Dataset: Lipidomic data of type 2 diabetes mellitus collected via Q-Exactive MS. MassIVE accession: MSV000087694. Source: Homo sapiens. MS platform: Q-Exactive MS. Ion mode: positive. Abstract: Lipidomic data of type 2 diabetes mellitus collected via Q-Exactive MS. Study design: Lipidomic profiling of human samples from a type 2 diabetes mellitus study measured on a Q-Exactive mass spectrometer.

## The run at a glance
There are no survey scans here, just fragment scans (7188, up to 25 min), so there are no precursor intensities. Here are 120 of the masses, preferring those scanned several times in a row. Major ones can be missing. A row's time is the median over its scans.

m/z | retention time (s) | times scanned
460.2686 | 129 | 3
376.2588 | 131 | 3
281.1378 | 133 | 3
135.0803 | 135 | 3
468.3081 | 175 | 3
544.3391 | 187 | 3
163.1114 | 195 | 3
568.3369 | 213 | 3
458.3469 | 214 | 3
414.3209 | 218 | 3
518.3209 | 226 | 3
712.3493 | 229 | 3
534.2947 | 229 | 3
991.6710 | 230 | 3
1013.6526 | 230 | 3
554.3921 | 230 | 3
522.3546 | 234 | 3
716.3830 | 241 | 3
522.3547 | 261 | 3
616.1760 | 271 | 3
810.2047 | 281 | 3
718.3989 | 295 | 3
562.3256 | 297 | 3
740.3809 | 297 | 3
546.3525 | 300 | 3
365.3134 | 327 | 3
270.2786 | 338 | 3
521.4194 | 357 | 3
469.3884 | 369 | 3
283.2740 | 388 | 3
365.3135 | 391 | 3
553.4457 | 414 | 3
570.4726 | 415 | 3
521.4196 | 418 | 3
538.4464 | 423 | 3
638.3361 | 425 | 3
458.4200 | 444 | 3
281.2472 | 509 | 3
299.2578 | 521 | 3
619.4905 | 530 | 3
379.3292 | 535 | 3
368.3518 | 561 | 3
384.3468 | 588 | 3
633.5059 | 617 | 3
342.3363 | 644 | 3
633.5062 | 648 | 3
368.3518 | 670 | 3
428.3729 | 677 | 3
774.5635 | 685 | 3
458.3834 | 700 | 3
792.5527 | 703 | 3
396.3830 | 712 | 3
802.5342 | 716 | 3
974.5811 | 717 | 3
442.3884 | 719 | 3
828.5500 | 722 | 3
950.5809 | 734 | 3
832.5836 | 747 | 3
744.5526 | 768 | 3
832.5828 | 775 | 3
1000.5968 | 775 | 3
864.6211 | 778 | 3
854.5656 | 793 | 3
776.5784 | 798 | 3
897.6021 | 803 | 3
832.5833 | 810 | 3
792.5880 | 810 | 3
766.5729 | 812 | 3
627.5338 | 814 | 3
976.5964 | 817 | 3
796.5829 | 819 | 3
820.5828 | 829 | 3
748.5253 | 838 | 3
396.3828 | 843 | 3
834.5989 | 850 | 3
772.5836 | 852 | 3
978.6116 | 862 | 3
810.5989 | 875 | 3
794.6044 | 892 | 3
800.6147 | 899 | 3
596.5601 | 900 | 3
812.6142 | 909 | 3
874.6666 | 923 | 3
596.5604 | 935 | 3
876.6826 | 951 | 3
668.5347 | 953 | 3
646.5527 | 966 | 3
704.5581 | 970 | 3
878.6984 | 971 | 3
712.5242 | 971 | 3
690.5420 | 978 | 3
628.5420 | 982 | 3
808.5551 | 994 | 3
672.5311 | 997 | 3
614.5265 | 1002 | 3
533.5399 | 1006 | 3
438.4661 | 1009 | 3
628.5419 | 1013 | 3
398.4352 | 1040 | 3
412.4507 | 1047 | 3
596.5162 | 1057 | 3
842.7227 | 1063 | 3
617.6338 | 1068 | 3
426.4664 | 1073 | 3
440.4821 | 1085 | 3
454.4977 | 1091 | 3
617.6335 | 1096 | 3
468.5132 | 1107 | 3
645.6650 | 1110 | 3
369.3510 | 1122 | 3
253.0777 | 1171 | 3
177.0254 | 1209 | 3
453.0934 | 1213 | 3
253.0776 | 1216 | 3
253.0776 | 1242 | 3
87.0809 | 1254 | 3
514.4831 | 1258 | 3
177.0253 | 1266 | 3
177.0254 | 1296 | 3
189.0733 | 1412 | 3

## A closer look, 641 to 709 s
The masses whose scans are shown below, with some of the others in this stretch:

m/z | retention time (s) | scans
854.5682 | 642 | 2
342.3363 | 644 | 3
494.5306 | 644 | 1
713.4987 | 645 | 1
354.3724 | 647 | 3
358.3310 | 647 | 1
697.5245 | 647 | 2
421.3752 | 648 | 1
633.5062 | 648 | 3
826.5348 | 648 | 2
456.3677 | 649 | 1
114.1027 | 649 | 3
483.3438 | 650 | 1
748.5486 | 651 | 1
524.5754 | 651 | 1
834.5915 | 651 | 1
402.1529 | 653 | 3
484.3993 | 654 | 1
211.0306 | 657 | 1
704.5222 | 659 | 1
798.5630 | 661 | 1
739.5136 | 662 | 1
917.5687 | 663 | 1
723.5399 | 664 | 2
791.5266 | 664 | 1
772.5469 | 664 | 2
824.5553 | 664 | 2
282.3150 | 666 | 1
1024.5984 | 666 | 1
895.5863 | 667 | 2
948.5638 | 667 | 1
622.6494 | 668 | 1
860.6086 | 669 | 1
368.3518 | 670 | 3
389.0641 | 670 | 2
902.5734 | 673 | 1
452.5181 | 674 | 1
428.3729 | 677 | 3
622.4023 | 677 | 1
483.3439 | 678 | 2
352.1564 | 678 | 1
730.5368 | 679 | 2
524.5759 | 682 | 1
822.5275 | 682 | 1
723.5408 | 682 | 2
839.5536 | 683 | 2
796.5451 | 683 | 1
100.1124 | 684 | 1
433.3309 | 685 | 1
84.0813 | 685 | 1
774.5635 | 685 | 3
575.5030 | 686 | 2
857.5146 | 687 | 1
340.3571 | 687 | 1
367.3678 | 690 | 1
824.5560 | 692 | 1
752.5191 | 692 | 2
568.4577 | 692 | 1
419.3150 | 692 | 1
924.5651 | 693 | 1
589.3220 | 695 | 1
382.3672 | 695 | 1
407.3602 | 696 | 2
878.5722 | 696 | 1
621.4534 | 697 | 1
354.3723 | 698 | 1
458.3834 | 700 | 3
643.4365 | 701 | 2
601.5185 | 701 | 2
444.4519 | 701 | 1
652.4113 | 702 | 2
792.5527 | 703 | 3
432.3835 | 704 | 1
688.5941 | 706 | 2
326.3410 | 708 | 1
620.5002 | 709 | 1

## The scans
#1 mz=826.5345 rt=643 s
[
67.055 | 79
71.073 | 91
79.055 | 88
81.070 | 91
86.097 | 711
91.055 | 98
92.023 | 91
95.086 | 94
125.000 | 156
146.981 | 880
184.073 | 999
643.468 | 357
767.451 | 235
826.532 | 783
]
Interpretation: Best ion formula, uncertain: C46H78NNaO8P+. Class: Glycerophospholipids.
Peak formulas, by exact mass:
  m/z 67.055 C5H7+
  m/z 79.055 C6H7+
  m/z 81.070 C6H9+
  m/z 86.097 C5H12N+
  m/z 91.055 C7H7+
  m/z 95.086 C7H11+
  m/z 146.981 C2H5NaO4P+
  m/z 643.468 C34H69NaO7P+
  m/z 826.532 precursor

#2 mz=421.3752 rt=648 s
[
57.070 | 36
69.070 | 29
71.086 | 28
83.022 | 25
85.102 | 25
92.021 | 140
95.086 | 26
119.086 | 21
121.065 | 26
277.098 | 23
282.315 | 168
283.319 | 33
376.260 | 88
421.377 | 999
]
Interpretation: Fragments with one fitting formula: 121.065 C8H9O+, 119.086 C9H11+, 85.102 C6H13+, 71.086 C5H11+, 69.070 C5H9+, 57.070 C4H9+. Formula: undetermined. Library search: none.

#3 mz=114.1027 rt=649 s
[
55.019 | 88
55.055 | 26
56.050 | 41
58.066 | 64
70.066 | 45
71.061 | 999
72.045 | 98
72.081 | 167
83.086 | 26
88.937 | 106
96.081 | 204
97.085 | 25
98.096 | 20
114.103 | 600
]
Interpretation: Ion C5H12N3+, likely [M+H]+ of C5H11N3; structure open.
Peak formulas, by exact mass:
  m/z 56.050 C3H6N+ (loss of C2H6N2)
  m/z 58.066 C3H8N+ (loss of C2H4N2)
  m/z 70.066 C4H8N+ (loss of CH4N2)
  m/z 71.061 C3H7N2+ (loss of C2H5N)
  m/z 72.081 C4H10N+ (loss of CH2N2)
  m/z 114.103 precursor

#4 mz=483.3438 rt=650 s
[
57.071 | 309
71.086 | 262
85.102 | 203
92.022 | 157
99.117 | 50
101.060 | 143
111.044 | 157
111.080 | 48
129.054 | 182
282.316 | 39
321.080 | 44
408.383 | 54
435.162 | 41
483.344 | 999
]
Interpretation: Ion C29H48NaO4+, likely [M+Na]+ of C29H48O4; structure open. Class: Benzene and substituted derivatives. Another ion of the same compound would help confirm this.
Peak formulas, by exact mass:
  m/z 57.071 C4H9+
  m/z 71.086 C5H11+
  m/z 85.102 C6H13+
  m/z 99.117 C7H15+
  m/z 101.060 C5H9O2+
  m/z 111.044 C6H7O2+
  m/z 111.080 C7H11O+
  m/z 129.054 C6H9O3+
  m/z 483.344 precursor

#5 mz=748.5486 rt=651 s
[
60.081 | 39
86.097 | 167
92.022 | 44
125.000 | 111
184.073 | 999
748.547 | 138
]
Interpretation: Probably PC 32:1;O, C40H78NO9P, as [M+H]+.
Peak formulas, by exact mass:
  m/z 86.097 C5H12N+
  m/z 125.000 C2H6O4P+
  m/z 184.073 C5H15NO4P+
  m/z 748.547 precursor

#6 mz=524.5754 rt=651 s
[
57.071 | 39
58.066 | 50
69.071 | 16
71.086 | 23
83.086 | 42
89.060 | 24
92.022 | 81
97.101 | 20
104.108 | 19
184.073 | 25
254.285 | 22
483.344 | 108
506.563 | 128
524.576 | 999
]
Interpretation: Composition C35H74NO+; not identified further. This scan alone may not settle the call.

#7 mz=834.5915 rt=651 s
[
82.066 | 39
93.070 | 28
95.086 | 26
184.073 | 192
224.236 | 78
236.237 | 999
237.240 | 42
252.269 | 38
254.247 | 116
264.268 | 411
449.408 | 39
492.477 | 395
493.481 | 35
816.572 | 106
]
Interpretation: Composition C44H84NO13+; not identified further.

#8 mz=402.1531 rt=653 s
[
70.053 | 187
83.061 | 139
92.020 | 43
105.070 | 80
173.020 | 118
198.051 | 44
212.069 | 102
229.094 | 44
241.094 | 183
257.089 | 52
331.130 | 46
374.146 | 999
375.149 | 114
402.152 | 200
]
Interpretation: Fragments with one fitting formula: 105.070 C8H9+, 83.061 C4H7N2+. Formula: undetermined. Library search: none.

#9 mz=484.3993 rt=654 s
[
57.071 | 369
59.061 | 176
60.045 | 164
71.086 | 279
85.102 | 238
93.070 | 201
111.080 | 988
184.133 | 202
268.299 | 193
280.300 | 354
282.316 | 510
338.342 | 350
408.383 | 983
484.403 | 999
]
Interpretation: Fragments with one fitting formula: 111.080 C7H11O+, 93.070 C7H9+, 85.102 C6H13+, 71.086 C5H11+, 59.061 C2H7N2+. Formula: undetermined. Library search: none.

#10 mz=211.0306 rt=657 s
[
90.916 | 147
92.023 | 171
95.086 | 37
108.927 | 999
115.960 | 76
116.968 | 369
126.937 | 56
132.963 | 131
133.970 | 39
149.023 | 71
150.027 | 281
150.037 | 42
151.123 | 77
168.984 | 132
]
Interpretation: Reads as inorganic or metal-containing ion.

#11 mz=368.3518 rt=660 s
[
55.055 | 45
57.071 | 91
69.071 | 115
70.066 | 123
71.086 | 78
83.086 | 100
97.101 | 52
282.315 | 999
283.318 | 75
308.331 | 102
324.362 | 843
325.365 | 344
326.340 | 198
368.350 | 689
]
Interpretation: Neutral losses: C2H4O2 to 308.331. Fragments with one fitting formula: 97.101 C7H13+, 83.086 C6H11+, 71.086 C5H11+, 70.066 C4H8N+, 69.071 C5H9+. Formula: undetermined. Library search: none.

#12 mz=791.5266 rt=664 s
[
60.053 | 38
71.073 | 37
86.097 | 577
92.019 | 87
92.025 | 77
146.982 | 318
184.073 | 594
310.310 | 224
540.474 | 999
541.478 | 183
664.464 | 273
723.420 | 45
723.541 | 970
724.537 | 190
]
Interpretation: Fragments with one fitting formula: 92.025 C4H2N3+, 86.097 C5H12N+. Formula: undetermined. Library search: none.

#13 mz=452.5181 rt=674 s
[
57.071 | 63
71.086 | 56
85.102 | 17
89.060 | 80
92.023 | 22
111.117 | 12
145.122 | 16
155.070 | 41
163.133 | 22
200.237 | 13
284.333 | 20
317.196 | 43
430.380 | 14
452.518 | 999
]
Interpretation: Fragments with one fitting formula: 163.133 C8H19O3+, 155.070 C8H11O3+, 111.117 C8H15+, 89.060 C4H9O2+, 85.102 C6H13+, 71.086 C5H11+. Formula: undetermined. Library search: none.

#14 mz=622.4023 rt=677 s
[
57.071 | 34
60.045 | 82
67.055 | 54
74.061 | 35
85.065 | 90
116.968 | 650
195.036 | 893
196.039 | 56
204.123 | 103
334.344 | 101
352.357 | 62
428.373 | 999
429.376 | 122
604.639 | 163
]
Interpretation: Fragments with one fitting formula: 85.065 C5H9O+, 67.055 C5H7+. Formula: undetermined. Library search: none.

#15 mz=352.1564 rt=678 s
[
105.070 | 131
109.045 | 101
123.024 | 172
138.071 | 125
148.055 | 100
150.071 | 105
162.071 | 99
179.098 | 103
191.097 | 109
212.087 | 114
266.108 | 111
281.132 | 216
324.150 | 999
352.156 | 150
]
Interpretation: Fragments with one fitting formula: 105.070 C8H9+. Formula: undetermined. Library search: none.

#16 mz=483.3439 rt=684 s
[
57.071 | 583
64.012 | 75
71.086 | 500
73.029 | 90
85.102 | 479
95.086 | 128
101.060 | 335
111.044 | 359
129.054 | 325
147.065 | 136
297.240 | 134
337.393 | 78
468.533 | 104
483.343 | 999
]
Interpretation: Ion C29H48NaO4+, likely [M+Na]+ of C29H48O4; structure open. Another ion of the same compound would help confirm this.
Peak formulas, by exact mass:
  m/z 57.071 C4H9+
  m/z 71.086 C5H11+
  m/z 73.029 C3H5O2+
  m/z 85.102 C6H13+
  m/z 95.086 C7H11+
  m/z 101.060 C5H9O2+
  m/z 111.044 C6H7O2+
  m/z 129.054 C6H9O3+
  m/z 147.065 C6H11O4+
  m/z 297.240 C16H34NaO3+
  m/z 483.343 precursor

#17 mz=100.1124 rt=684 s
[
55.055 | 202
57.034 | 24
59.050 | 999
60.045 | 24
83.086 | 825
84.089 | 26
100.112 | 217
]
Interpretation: Composition C6H14N+; not identified further.
Peak formulas, by exact mass:
  m/z 55.055 C4H7+ (loss of C2H7N)
  m/z 83.086 C6H11+ (loss of NH3)
  m/z 100.112 precursor

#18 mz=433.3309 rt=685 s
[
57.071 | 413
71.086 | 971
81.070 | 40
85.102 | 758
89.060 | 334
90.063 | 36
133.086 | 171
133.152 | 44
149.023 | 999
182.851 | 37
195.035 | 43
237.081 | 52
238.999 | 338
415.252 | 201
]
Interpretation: Ion C27H45O4+, likely [M+H]+ of C27H44O4; structure open.
Peak formulas, by exact mass:
  m/z 57.071 C4H9+
  m/z 71.086 C5H11+
  m/z 85.102 C6H13+
  m/z 149.023 C8H5O3+
Possible structures for C27H44O4 [M+H]+ (probability):
  CC(C)CCCCCCCOC(=O)c1ccccc1C(=O)OCCCCCCC(C)C, p=0.14
  2-O-decyl 1-O-nonyl benzene-1,2-dicarboxylate, CCCCCCCCCCOC(=O)c1ccccc1C(=O)OCCCCCCCCC, p=0.09
  none of these, p=0.77

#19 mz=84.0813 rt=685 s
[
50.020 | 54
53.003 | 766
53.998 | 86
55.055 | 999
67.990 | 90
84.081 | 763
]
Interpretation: Best ion formula, uncertain: C5H10N+.
Peak formulas, by exact mass:
  m/z 55.055 C4H7+ (loss of CH3N)
  m/z 84.081 precursor

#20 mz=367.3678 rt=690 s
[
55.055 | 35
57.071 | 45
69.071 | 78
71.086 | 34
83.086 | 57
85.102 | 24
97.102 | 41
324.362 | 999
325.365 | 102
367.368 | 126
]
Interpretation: Ion C23H47N2O+, likely [M+H]+ of C23H46N2O; structure open.

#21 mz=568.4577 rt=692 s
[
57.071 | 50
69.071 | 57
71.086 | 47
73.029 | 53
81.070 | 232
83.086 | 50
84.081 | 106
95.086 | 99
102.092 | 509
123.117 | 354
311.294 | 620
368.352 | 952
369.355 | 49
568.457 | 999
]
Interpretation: Ion C33H62NO6+, likely [M+H]+ of C33H61NO6; structure open.
Peak formulas, by exact mass:
  m/z 57.071 C4H9+
  m/z 69.071 C5H9+
  m/z 71.086 C5H11+
  m/z 73.029 C3H5O2+
  m/z 81.070 C6H9+
  m/z 83.086 C6H11+
  m/z 84.081 C5H10N+
  m/z 95.086 C7H11+
  m/z 102.092 C5H12NO+
  m/z 123.117 C9H15+
  m/z 311.294 C20H39O2+
  m/z 568.457 precursor
Possible structures for C33H61NO6 [M+H]+ (probability):
  CCCCCCCCCCCCCCCCCC(=O)OCCN1C(C)(C)CC(OC(=O)CCC(=O)O)CC1(C)C (in silico), p=0.22
  none of these, p=0.78

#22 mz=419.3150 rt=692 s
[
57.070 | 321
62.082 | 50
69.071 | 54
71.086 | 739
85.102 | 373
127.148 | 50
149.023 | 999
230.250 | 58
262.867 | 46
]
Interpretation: Ion C26H43O4+, likely [M+H]+ of C26H42O4; structure open.
Peak formulas, by exact mass:
  m/z 57.070 C4H9+
  m/z 69.071 C5H9+
  m/z 71.086 C5H11+
  m/z 85.102 C6H13+
  m/z 127.148 C9H19+
  m/z 149.023 C8H5O3+

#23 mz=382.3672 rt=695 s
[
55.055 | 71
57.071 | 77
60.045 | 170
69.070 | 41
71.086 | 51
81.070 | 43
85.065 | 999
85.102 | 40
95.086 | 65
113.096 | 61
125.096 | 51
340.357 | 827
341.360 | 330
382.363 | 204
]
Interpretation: Ion C24H48NO2+, likely [M+H]+ of C24H47NO2; structure open.
Peak formulas, by exact mass:
  m/z 55.055 C4H7+
  m/z 57.071 C4H9+
  m/z 60.045 C2H6NO+
  m/z 69.070 C5H9+
  m/z 71.086 C5H11+
  m/z 81.070 C6H9+
  m/z 85.065 C5H9O+
  m/z 85.102 C6H13+
  m/z 95.086 C7H11+
  m/z 113.096 C7H13O+
  m/z 125.096 C8H13O+

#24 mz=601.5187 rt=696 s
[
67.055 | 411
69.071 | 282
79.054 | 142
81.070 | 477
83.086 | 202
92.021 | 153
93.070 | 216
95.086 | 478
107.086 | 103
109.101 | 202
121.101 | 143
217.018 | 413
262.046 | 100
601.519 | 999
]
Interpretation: Ion C39H69O4+, likely [M+H-H2O]+ of C39H70O5; structure open.
Peak formulas, by exact mass:
  m/z 67.055 C5H7+
  m/z 69.071 C5H9+
  m/z 79.054 C6H7+
  m/z 81.070 C6H9+
  m/z 83.086 C6H11+
  m/z 93.070 C7H9+
  m/z 95.086 C7H11+
  m/z 107.086 C8H11+
  m/z 109.101 C8H13+
  m/z 121.101 C9H13+
  m/z 601.519 precursor

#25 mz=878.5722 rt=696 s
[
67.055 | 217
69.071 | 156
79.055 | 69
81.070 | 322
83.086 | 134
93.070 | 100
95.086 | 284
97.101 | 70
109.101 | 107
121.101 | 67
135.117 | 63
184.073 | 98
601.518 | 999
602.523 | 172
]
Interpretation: Best ion formula, uncertain: C45H85NO13P+.
Peak formulas, by exact mass:
  m/z 67.055 C5H7+
  m/z 69.071 C5H9+
  m/z 79.055 C6H7+
  m/z 81.070 C6H9+
  m/z 83.086 C6H11+
  m/z 93.070 C7H9+
  m/z 95.086 C7H11+
  m/z 97.101 C7H13+
  m/z 109.101 C8H13+
  m/z 121.101 C9H13+
  m/z 135.117 C10H15+
  m/z 184.073 C5H15NO4P+

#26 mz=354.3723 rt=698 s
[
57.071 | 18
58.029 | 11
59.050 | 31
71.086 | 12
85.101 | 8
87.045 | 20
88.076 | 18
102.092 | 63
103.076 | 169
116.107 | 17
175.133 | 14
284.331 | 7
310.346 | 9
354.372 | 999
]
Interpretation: Best ion formula, uncertain: C23H48NO+. This spectrum alone may not be enough to confirm it.

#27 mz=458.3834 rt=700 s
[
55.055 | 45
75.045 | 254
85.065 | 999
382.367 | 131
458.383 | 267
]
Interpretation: Best ion formula, uncertain: C26H52NO5+.
Peak formulas, by exact mass:
  m/z 55.055 C4H7+
  m/z 75.045 C3H7O2+
  m/z 85.065 C5H9O+
  m/z 458.383 precursor

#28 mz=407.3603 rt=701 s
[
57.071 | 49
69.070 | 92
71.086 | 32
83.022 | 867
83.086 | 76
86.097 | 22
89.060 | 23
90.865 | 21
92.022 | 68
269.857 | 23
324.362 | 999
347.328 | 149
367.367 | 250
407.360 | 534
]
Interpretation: Fragments with one fitting formula: 83.086 C6H11+, 69.070 C5H9+. Formula: undetermined. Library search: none.

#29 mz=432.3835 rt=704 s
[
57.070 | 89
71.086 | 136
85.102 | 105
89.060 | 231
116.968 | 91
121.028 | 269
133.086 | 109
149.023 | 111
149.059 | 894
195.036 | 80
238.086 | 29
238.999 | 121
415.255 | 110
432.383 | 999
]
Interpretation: Fragments with one fitting formula: 133.086 C6H13O3+, 89.060 C4H9O2+, 71.086 C5H11+, 57.070 C4H9+. Formula: undetermined. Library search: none.

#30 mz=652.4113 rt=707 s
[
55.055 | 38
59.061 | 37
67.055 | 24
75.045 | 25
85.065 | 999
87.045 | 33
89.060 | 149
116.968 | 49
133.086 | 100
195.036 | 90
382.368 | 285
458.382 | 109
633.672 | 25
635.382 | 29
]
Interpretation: Best ion formula, uncertain: C28H62NO15+. This spectrum alone may not be enough to confirm it.
Peak formulas, by exact mass:
  m/z 85.065 C5H9O+
  m/z 89.060 C4H9O2+
  m/z 133.086 C6H13O3+
Possible structures for C28H58O15 [M+NH4]+ (probability):
  HO-PEG14-OH, OCCOCCOCCOCCOCCOCCOCCOCCOCCOCCOCCOCCOCCOCCO, p=0.47
  none of these, p=0.53

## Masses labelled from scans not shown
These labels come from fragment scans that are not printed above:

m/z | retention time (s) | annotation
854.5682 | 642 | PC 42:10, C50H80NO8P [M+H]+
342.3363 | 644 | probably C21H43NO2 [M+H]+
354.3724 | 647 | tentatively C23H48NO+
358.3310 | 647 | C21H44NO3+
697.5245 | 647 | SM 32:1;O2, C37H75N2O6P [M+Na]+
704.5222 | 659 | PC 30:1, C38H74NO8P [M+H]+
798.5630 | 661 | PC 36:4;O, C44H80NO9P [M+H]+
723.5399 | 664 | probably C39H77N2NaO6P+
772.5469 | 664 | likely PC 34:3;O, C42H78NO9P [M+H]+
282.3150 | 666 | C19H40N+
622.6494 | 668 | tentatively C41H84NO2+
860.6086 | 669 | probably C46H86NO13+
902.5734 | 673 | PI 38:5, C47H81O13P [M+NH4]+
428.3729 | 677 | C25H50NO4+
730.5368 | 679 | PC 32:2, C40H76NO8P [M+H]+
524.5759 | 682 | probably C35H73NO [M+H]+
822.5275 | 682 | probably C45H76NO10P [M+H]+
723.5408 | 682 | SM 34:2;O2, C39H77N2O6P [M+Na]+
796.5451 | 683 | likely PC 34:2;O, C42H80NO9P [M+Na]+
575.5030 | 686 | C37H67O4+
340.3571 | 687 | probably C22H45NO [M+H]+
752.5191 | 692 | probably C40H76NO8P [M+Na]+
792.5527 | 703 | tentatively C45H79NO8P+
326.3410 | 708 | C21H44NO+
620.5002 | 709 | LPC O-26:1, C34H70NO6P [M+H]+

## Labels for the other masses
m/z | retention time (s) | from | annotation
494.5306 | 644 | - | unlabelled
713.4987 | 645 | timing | probably [M+K]+ of the molecule that gives 697.5245 (SM 32:1;O2)
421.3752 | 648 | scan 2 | unlabelled
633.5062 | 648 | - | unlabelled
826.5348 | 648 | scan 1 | tentatively C46H78NNaO8P+
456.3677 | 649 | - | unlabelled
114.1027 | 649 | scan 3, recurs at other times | probably C5H11N3 [M+H]+ (perhaps background, or a peak's tail)
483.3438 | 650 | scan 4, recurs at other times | probably C29H48O4 [M+Na]+ (perhaps background, or a peak's tail)
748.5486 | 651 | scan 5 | likely PC 32:1;O, C40H78NO9P [M+H]+
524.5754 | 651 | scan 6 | probably C35H74NO+
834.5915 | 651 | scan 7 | probably C44H84NO13+
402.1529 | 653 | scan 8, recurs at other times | unlabelled (perhaps background, or a peak's tail)
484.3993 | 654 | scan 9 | unlabelled
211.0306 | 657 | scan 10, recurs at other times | probably an inorganic or metal-containing ion (perhaps background, or a peak's tail)
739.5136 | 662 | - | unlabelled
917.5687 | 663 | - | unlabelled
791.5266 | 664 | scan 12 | unlabelled
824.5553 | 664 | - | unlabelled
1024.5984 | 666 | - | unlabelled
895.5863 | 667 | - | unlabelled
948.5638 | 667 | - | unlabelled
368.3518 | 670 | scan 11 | unlabelled
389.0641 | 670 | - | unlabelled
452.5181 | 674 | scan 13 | unlabelled
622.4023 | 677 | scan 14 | unlabelled
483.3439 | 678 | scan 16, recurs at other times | probably C29H48O4 [M+Na]+ (perhaps background, or a peak's tail)
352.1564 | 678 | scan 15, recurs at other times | unlabelled (perhaps background, or a peak's tail)
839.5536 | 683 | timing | probably [M+NH4]+ of the molecule that gives 822.5275 (C45H76NO10P)
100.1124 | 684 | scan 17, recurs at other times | C6H14N+ (perhaps background, or a peak's tail)
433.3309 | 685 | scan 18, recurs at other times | probably C27H44O4 [M+H]+ (perhaps background, or a peak's tail)
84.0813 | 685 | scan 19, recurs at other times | tentatively C5H10N+ (perhaps background, or a peak's tail)
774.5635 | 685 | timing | probably [M+H]+ of the molecule that gives 796.5451 (likely PC 34:2;O)
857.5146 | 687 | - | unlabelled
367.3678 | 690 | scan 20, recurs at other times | probably C23H46N2O [M+H]+ (perhaps background, or a peak's tail)
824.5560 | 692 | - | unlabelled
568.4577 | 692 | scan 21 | probably C33H61NO6 [M+H]+
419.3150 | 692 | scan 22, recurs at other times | probably C26H42O4 [M+H]+ (perhaps background, or a peak's tail)
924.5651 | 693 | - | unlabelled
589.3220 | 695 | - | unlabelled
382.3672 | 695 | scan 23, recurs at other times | probably C24H47NO2 [M+H]+ (perhaps background, or a peak's tail)
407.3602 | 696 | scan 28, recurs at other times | unlabelled (perhaps background, or a peak's tail)
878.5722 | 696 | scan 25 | tentatively C45H85NO13P+
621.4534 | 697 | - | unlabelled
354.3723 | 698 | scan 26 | tentatively C23H48NO+
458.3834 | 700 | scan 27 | tentatively C26H52NO5+
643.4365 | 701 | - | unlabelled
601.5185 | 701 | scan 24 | probably C39H70O5 [M+H-H2O]+
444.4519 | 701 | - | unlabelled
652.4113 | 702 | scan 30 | tentatively C28H62NO15+
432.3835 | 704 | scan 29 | unlabelled
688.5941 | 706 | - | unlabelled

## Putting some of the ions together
- At 647 s, 2 masses probably come from one molecule, SM 32:1;O2 (C37H75N2O6P): 697.5245 [M+Na]+ and 713.4987 [M+K]+.
- At 682 s, 2 masses probably come from one molecule, C45H76NO10P: 822.5275 [M+H]+ and 839.5536 [M+NH4]+.
- At 683 s, 2 masses probably come from one molecule, likely PC 34:2;O (C42H80NO9P): 796.5451 [M+Na]+ and 774.5635 [M+H]+.